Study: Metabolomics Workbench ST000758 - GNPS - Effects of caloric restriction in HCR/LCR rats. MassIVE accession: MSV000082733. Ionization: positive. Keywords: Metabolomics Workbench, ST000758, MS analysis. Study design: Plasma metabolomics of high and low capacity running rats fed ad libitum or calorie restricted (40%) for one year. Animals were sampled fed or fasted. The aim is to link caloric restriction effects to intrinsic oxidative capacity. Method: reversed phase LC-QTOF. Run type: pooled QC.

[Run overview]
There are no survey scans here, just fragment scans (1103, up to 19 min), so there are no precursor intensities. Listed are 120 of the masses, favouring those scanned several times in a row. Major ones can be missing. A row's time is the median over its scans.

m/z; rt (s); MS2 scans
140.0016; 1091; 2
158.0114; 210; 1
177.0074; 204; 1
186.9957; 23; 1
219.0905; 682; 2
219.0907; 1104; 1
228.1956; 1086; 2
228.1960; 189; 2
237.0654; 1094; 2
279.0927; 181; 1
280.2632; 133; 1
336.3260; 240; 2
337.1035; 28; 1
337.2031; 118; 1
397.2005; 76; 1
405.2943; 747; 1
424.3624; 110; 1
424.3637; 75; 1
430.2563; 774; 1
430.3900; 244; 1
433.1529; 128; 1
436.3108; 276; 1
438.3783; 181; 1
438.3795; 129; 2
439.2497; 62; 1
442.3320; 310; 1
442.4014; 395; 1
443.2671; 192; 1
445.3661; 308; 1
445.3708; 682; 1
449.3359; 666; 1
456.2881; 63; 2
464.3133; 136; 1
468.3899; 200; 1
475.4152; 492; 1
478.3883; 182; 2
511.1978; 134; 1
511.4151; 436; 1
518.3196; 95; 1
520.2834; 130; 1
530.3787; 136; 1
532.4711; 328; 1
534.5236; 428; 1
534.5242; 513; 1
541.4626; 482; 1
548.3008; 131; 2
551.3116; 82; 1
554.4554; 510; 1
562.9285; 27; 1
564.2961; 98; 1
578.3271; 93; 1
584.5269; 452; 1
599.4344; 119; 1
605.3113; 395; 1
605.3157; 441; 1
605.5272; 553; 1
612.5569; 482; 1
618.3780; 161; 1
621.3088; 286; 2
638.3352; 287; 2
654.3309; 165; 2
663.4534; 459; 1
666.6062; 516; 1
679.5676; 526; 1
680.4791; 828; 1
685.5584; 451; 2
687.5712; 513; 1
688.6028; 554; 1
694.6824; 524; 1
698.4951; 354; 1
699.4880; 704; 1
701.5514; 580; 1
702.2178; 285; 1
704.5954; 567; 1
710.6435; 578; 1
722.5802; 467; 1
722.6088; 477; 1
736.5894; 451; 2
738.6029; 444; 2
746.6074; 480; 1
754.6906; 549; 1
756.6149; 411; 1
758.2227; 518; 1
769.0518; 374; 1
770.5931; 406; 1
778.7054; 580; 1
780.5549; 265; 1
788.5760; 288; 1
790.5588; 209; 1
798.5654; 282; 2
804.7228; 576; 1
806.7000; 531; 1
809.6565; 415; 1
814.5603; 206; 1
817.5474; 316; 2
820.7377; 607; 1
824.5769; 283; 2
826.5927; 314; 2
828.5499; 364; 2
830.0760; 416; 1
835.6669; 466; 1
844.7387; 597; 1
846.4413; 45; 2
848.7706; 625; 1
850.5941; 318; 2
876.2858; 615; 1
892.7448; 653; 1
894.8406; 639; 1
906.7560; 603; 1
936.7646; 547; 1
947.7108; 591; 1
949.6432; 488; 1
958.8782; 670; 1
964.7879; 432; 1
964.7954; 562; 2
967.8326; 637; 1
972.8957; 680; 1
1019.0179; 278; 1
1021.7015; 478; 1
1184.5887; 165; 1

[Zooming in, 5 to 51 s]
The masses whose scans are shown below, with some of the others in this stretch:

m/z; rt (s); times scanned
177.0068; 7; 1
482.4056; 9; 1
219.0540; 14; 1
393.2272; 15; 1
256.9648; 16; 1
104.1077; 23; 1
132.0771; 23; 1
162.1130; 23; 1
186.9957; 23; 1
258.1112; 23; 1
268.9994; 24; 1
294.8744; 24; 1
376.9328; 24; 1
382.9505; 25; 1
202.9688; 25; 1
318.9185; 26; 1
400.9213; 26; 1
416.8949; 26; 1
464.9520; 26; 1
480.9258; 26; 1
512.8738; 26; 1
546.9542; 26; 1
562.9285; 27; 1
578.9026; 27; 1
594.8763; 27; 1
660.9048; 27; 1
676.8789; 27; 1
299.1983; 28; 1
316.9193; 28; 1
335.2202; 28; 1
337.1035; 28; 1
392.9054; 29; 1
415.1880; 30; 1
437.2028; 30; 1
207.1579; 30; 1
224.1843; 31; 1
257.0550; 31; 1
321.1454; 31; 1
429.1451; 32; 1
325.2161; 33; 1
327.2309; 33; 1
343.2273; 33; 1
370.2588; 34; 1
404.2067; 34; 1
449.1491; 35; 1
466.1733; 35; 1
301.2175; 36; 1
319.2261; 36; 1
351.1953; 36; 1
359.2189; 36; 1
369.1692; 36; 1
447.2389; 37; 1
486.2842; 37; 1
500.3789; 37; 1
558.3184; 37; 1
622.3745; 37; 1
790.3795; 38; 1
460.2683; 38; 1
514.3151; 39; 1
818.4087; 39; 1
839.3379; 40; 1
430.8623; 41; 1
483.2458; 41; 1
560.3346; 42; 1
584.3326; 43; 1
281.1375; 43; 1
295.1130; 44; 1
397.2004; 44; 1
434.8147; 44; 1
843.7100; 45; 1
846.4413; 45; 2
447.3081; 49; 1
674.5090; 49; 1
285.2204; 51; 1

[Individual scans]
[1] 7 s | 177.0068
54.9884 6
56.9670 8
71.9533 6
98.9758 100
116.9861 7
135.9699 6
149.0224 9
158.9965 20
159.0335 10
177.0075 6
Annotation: Reads as metal adduct ion. Estimated probability 0.59.

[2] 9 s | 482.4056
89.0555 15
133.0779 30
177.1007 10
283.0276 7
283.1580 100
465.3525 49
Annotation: Ion formula C25H56NO7+; adduct and structure open. This scan alone may not settle the call.

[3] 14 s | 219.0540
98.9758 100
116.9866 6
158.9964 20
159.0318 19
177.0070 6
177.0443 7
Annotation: Reads as metal adduct ion. Estimated probability 0.60.

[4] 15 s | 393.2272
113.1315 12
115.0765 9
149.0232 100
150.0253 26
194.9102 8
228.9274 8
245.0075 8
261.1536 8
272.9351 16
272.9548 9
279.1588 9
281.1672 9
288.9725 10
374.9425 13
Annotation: Ion C22H33O6+, likely [M+H]+ of C22H32O6; structure open. Estimated probability 0.81.
Possible structures for C22H32O6 [M+H]+ (probability): CCCCCCCCOC(=O)c1ccccc1C(=O)OCCCCCC(=O)O (in silico) 0.05; CCCCC(CC)COC(=O)c1ccccc1C(=O)OC1(OCC)CCCO1 0.04; CCCCCCOC(=O)COC(=O)c1ccccc1C(=O)OCCCCCC 0.04; none of these 0.87
Annotated peaks: 115.0765 C6H11O2+; 149.0232 C8H5O3+; 279.1588 C16H23O4+ loss of C6H10O2

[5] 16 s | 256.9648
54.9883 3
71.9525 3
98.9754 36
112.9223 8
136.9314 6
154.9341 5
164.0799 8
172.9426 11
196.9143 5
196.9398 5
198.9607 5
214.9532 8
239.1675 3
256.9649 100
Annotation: Reads as inorganic or metal-containing ion. Estimated probability 0.80.

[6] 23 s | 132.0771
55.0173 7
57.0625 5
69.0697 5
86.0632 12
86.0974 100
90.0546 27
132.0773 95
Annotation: Ion formula C4H10N3O2+; adduct and structure open. This scan alone may not settle the call.

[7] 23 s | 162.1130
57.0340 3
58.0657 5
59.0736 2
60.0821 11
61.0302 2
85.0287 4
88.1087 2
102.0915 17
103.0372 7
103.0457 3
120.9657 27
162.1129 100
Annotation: Ion formula C7H16NO3+; adduct and structure open.

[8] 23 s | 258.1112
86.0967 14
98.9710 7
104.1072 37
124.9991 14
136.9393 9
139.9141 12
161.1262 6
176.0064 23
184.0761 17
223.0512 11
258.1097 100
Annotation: Ion formula probably C8H21NO6P+.

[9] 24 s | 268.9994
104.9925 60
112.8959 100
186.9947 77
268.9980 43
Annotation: Probably not a sample metabolite as such: salt cluster ion, C6H9O6Na4+. This scan alone may not settle the call. Estimated probability 0.95.

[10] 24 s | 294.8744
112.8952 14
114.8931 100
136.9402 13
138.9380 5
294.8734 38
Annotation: Reads as inorganic or metal-containing ion. Estimated probability 0.80.

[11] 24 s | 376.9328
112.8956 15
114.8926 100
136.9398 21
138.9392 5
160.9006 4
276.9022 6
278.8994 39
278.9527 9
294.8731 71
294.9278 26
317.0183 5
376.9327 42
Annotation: Reads as inorganic or metal-containing ion. Estimated probability 0.80.

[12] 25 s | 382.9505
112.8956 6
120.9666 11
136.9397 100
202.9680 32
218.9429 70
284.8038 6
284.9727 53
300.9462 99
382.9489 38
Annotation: Reads as inorganic or metal-containing ion. Estimated probability 0.80.

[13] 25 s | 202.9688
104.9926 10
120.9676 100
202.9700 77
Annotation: Probably not a sample metabolite as such: salt cluster ion, C4H6O4Na2K+. Estimated probability 0.97.

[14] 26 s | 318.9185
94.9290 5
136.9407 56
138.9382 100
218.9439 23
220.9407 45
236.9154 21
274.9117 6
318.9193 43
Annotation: Reads as inorganic or metal-containing ion. Estimated probability 0.80.

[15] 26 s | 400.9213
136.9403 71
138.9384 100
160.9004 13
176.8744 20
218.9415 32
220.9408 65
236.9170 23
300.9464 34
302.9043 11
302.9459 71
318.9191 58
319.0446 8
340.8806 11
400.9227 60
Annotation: Reads as inorganic or metal-containing ion. Estimated probability 0.80.

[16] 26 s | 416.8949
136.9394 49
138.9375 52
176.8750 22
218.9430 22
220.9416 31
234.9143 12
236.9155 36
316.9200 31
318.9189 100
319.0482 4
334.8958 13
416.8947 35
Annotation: Reads as inorganic or metal-containing ion. Estimated probability 0.80.

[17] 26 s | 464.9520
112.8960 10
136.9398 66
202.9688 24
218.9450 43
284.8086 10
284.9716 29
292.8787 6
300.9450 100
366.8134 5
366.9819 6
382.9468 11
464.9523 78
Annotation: Reads as inorganic or metal-containing ion. Estimated probability 0.80.

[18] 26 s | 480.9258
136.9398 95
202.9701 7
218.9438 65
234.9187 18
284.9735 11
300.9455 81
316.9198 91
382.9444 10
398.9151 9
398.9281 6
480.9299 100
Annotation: Reads as inorganic or metal-containing ion. Estimated probability 0.80.

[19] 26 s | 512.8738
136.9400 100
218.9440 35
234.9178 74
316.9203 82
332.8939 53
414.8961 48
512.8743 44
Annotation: Reads as inorganic or metal-containing ion. Estimated probability 0.80.

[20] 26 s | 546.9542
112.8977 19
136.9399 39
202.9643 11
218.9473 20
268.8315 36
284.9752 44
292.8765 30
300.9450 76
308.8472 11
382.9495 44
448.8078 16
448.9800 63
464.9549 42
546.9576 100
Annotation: Reads as inorganic or metal-containing ion. Estimated probability 0.80.

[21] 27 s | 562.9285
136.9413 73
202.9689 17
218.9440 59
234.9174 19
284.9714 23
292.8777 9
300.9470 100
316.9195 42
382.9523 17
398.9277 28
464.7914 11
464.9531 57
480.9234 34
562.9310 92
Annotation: Reads as inorganic or metal-containing ion. Estimated probability 0.80.

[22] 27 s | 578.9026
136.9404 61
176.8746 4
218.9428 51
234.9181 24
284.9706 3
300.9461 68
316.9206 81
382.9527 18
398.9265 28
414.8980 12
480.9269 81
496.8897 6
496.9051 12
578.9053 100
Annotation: Reads as inorganic or metal-containing ion. Estimated probability 0.80.

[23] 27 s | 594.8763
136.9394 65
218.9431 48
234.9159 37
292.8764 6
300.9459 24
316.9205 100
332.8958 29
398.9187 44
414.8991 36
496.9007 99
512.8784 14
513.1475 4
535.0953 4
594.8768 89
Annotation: Reads as inorganic or metal-containing ion. Estimated probability 0.80.

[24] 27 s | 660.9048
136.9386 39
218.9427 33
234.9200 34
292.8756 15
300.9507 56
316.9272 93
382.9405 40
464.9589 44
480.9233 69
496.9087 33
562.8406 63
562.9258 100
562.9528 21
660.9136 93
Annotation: Reads as inorganic or metal-containing ion. Estimated probability 0.80.

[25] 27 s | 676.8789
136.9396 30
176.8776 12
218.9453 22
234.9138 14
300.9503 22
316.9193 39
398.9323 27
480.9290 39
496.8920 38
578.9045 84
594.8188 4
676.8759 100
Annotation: Reads as inorganic or metal-containing ion. Estimated probability 0.80.

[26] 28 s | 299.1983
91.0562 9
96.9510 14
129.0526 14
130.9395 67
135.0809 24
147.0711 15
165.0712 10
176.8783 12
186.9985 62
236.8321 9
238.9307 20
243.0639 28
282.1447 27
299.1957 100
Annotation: By mass alone: 135.0809 C9H11O+.

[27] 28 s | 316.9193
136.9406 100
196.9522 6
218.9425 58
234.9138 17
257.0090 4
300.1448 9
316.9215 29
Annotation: Probably not a sample metabolite as such: salt cluster ion, C4H9O8PNaK2+. Estimated probability 0.97.

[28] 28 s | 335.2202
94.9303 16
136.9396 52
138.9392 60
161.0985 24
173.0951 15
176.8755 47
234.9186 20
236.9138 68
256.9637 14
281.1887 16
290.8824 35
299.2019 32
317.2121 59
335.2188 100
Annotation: Losses from the precursor: 3 H2O to 281.1887.

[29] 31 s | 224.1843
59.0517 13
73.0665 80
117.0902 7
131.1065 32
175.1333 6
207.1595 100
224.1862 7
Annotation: Ion C10H26NO4+, likely [M+NH4]+ of C10H22O4; structure open. Estimated probability 0.78. Likely class: Organooxygen compounds.
Possible structures for C10H22O4 [M+NH4]+ (probability): 3-[3-(3-methoxypropoxy)propoxy]propan-1-ol, COCCCOCCCOCCCO 0.14; COCC(C)OCC(C)OCC(C)O 0.10; none of these 0.76
Annotated peaks: 131.1065 C7H15O2+; 175.1333 C9H19O3+; 207.1595 C10H23O4+ loss of NH3; 224.1862 precursor

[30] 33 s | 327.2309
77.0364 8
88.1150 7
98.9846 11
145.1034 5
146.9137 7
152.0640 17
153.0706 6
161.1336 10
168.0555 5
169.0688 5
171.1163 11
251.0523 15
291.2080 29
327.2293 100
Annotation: By mass alone: 168.0555 C10H6N3+, 161.1336 C12H17+.

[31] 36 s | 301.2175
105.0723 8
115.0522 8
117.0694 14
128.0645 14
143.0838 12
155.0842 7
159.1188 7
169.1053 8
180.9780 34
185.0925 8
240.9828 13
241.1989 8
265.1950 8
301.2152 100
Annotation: Not annotated.

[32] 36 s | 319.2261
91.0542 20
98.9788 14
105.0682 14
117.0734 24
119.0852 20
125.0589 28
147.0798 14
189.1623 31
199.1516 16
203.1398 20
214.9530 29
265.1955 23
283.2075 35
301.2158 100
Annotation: Losses from the precursor: H2O to 301.2158, 3 H2O to 265.1955. By mass alone: 119.0852 C9H11+, 91.0542 C7H7+. Commonly read as 91.0542 (benzyl or tropylium), though other structures fit.

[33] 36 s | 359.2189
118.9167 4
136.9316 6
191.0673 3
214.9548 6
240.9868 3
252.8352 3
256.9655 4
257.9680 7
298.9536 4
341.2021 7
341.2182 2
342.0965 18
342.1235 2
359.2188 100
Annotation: Ion formula probably C20H32NaO4+. This scan alone may not settle the call.

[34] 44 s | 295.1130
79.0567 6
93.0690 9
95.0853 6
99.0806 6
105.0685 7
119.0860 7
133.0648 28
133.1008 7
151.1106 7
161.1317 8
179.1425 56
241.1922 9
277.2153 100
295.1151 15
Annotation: By mass alone: 119.0860 C9H11+, 95.0853 C7H11+.

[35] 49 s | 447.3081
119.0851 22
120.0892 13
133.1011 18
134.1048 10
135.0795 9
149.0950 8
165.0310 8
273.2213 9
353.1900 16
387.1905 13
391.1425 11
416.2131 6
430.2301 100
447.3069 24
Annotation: By mass alone: 133.1011 C10H13+, 119.0851 C9H11+.

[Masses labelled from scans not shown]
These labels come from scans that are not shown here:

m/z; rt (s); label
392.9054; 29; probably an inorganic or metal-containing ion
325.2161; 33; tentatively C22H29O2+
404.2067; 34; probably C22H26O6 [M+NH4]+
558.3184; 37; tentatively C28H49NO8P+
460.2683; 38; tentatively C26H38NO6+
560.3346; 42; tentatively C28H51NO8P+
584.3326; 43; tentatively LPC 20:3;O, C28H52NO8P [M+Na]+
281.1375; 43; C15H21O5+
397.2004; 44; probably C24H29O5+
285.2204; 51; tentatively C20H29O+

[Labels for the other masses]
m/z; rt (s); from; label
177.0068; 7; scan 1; probably a metal adduct ion
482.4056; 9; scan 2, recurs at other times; probably C25H56NO7+ (perhaps background, or a peak's tail)
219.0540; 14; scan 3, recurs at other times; probably a metal adduct ion (perhaps background, or a peak's tail)
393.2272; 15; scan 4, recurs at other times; probably C22H32O6 [M+H]+ (perhaps background, or a peak's tail)
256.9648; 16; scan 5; probably an inorganic or metal-containing ion
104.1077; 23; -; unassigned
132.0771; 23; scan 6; probably C4H10N3O2+
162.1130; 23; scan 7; probably C7H16NO3+
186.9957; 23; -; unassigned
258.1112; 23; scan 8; tentatively C8H21NO6P+
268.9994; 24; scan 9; probably a salt cluster ion
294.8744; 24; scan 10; probably an inorganic or metal-containing ion
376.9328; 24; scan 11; probably an inorganic or metal-containing ion
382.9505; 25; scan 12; probably an inorganic or metal-containing ion
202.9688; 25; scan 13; probably a salt cluster ion
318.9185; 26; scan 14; probably an inorganic or metal-containing ion
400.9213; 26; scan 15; probably an inorganic or metal-containing ion
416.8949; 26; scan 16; probably an inorganic or metal-containing ion
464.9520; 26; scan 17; probably an inorganic or metal-containing ion
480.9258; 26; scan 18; probably an inorganic or metal-containing ion
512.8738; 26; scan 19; probably an inorganic or metal-containing ion
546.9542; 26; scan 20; probably an inorganic or metal-containing ion
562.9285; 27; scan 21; probably an inorganic or metal-containing ion
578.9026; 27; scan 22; probably an inorganic or metal-containing ion
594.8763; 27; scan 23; probably an inorganic or metal-containing ion
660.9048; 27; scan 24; probably an inorganic or metal-containing ion
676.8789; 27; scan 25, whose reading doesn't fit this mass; unassigned
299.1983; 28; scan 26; unassigned
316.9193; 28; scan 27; probably a salt cluster ion
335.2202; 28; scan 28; unassigned
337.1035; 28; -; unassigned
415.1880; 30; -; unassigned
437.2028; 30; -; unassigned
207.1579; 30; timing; probably [M+H]+ of the molecule that gives 224.1843 (C10H22O4)
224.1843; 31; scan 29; probably C10H22O4 [M+NH4]+
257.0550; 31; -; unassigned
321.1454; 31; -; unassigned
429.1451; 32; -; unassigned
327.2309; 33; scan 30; unassigned
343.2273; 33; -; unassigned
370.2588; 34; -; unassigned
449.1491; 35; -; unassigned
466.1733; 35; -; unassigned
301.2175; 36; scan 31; unassigned
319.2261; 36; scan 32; unassigned
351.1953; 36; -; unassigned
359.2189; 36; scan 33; tentatively C20H32NaO4+
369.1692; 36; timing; probably [M+H-H2O]+ of the molecule that gives 404.2067 (C22H26O6)
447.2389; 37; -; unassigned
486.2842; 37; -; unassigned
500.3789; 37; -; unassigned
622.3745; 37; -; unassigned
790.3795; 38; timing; probably [2M+NH4]+ of the molecule that gives 404.2067 (C22H26O6)
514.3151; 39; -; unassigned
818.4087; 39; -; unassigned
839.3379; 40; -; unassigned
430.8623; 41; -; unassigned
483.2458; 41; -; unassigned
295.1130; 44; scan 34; unassigned
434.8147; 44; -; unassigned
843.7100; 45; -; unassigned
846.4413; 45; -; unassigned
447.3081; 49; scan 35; unassigned
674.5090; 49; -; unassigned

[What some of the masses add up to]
- At 31 s, 2 masses probably come from one molecule, C10H22O4: 224.1843 [M+NH4]+ and 207.1579 [M+H]+.
- At 34 s, 3 masses probably come from one molecule, C22H26O6: 404.2067 [M+NH4]+, 369.1692 [M+H-H2O]+ and 790.3795 [2M+NH4]+.